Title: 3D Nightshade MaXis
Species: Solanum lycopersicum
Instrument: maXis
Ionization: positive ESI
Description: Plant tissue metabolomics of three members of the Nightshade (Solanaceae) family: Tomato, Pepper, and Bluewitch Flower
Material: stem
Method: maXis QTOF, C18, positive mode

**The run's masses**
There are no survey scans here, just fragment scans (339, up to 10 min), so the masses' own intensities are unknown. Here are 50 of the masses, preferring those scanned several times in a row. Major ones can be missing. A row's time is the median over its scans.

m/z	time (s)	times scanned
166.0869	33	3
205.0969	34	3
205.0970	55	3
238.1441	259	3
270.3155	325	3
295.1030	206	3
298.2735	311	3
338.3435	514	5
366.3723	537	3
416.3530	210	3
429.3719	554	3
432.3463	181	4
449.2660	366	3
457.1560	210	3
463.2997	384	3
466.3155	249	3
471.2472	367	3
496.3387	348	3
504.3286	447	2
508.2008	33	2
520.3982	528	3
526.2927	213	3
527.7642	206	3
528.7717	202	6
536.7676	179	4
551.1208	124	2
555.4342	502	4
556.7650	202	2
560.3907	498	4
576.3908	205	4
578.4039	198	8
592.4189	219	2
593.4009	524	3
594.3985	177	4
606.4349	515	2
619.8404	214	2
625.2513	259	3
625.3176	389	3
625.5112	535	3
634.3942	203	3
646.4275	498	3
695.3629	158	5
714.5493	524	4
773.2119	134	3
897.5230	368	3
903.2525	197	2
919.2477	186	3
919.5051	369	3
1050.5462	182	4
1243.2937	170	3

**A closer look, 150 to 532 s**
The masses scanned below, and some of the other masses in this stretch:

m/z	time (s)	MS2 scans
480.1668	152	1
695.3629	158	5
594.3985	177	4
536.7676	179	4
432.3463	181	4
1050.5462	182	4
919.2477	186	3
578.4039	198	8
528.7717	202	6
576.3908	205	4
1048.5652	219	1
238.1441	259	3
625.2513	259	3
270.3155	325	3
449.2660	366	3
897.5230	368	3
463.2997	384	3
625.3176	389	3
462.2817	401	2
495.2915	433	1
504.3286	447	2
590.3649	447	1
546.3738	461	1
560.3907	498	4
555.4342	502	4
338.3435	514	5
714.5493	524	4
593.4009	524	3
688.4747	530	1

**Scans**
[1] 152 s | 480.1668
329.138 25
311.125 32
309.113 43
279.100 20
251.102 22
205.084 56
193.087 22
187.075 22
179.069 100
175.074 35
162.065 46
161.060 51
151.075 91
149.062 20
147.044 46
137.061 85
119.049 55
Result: Ion C23H30NO8S+, likely [M+H]+ of C23H29NO8S; structure open. Estimated probability 0.77.
Candidates for C23H29NO8S [M+H]+, with the chance of each: COc1cc(C(SCC(N)C(=O)O)C(CO)Oc2ccc(C=CCO)cc2OC)ccc1O (in silico) (16%) | something else (84%)
Fragment ions: 119.049: C8H7O+ | 137.061: C8H9O2+ | 147.044: C9H7O2+ | 149.062: C6H13O2S+ | 151.075: C9H11O2+ | 161.060: C10H9O2+ | 179.069: C10H11O3+ | 187.075: C12H11O2+ | 193.087: C11H13O3+ | 279.100: C18H15O3+ | 309.113: C19H17O4+ | 329.138: C19H21O5+ (C4H9NO3S lost)

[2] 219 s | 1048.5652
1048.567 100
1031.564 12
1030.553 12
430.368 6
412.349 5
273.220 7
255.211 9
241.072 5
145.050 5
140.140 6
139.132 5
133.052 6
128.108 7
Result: Ion formula probably C51H86NO21+. Estimated probability 0.52.
Fragment ions: 128.108: C7H14NO+ | 145.050: C6H9O4+ | 241.072: C11H13O6+ | 255.211: C19H27+ | 273.220: C19H29O+ | 430.368: C28H48NO2+ | 1030.553: C51H84NO20+ (H2O lost) | 1048.567: C51H86NO21+ precursor

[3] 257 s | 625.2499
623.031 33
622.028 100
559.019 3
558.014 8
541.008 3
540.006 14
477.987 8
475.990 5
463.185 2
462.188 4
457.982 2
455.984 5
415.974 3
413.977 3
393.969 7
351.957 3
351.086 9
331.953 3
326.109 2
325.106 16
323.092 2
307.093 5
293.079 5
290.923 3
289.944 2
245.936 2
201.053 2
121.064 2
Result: Ion formula C36H37N2O8+; adduct and structure open. Much of the strong signal is not assigned to this ion.

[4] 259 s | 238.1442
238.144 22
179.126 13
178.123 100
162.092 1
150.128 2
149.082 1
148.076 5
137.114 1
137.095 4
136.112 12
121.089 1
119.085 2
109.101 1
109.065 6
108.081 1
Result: Ion C13H20NO3+, likely [M+H]+ of C13H19NO3; structure open. Estimated probability 0.86.
Fragment ions: 109.065: C7H9O+ (C6H11NO2 lost) | 136.112: C9H14N+ (C4H6O3 lost) | 148.076: C9H10NO+ (C4H10O2 lost) | 178.123: C11H16NO+ (C2H4O2 lost) | 238.144: C13H20NO3+ precursor

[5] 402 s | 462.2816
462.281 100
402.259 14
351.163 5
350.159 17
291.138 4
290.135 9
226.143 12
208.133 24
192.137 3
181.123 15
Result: Ion formula probably C24H41NNaO6+. Estimated probability 0.62.
Fragment ions: 181.123: C11H17O2+ | 208.133: C12H18NO2+ | 290.135: C14H21NNaO4+ (C10H20O2 lost) | 350.159: C16H25NNaO6+ (C8H16 lost) | 402.259: C22H37NNaO4+ (C2H4O2 lost) | 462.281: C24H41NNaO6+ precursor

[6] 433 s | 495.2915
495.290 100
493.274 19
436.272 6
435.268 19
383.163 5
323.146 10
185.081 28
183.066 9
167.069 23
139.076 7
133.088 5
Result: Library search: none. Formula candidates: C22H43N2O10+ 0.20.

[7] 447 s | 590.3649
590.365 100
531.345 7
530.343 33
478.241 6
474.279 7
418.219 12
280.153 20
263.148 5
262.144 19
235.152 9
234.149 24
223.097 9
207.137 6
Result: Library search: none. Formula candidates: C26H57NO11P+ 0.37; C31H53NNaO8+ 0.19. Mass differences fit C2H4O2 to 530.343.

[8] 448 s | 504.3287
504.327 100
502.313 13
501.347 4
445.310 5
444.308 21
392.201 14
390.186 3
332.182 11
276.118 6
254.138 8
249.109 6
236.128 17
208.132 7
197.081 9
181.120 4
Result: Ion C27H47NNaO6+, likely [M+Na]+ of C27H47NO6; structure open. Estimated probability 0.71.
Fragment ions: 181.120: C9H18NaO2+ | 197.081: C10H13O4+ | 249.109: C12H18NaO4+ | 332.182: C17H27NNaO4+ (C10H20O2 lost) | 390.186: C19H29NNaO6+ (C8H18 lost) | 392.201: C19H31NNaO6+ (C8H16 lost) | 444.308: C25H43NNaO4+ (C2H4O2 lost) | 504.327: C27H47NNaO6+ precursor

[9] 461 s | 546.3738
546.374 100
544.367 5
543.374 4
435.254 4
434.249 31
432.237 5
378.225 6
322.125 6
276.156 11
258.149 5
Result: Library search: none. Formula candidates: C27H52N3O8+ 0.09.

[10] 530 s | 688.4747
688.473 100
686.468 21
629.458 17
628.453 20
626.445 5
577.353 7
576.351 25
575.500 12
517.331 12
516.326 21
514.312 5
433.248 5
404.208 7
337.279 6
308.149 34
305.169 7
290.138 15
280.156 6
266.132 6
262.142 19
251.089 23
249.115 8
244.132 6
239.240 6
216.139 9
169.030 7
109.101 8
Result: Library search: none. Formula: undetermined. Mass differences fit C2H4O2 to 628.453. Small ions: 109.101 C8H13+.

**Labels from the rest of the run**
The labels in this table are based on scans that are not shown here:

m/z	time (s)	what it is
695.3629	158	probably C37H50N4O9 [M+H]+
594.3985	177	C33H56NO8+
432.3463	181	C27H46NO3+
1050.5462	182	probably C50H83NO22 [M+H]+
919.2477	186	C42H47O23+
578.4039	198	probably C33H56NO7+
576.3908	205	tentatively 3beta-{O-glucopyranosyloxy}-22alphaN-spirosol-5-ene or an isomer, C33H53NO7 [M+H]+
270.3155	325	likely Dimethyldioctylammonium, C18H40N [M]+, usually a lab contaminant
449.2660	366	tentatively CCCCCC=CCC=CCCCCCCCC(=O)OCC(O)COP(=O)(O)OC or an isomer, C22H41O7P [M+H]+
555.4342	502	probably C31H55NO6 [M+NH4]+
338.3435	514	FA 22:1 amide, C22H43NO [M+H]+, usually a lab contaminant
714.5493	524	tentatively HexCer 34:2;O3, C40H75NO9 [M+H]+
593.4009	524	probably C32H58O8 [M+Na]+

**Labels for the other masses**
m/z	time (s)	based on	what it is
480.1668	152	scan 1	probably C23H29NO8S [M+H]+
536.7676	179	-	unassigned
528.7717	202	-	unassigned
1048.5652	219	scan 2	tentatively C51H86NO21+
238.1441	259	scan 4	probably C13H19NO3 [M+H]+
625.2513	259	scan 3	probably C36H37N2O8+ (the spectrum may be mixed)
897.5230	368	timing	probably [2M+H]+ of the molecule that gives 449.2660 (tentatively CCCCCC=CCC=CCCCCCCCC(=O)OCC(O)COP(=O)(O)OC or an isomer)
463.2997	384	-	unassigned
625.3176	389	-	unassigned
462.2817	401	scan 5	tentatively C24H41NNaO6+
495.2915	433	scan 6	unassigned
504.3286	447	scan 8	probably C27H47NO6 [M+Na]+
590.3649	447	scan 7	unassigned
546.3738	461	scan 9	unassigned
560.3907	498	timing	probably [M+Na]+ of the molecule that gives 555.4342 (C31H55NO6)
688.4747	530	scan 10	unassigned

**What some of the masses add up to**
- At 366 s, 2 masses probably come from one molecule, tentatively CCCCCC=CCC=CCCCCCCCC(=O)OCC(O)COP(=O)(O)OC or an isomer (C22H41O7P): 449.2660 [M+H]+ and 897.5230 [2M+H]+.
- At 502 s, 2 masses probably come from one molecule, C31H55NO6: 555.4342 [M+NH4]+ and 560.3907 [M+Na]+.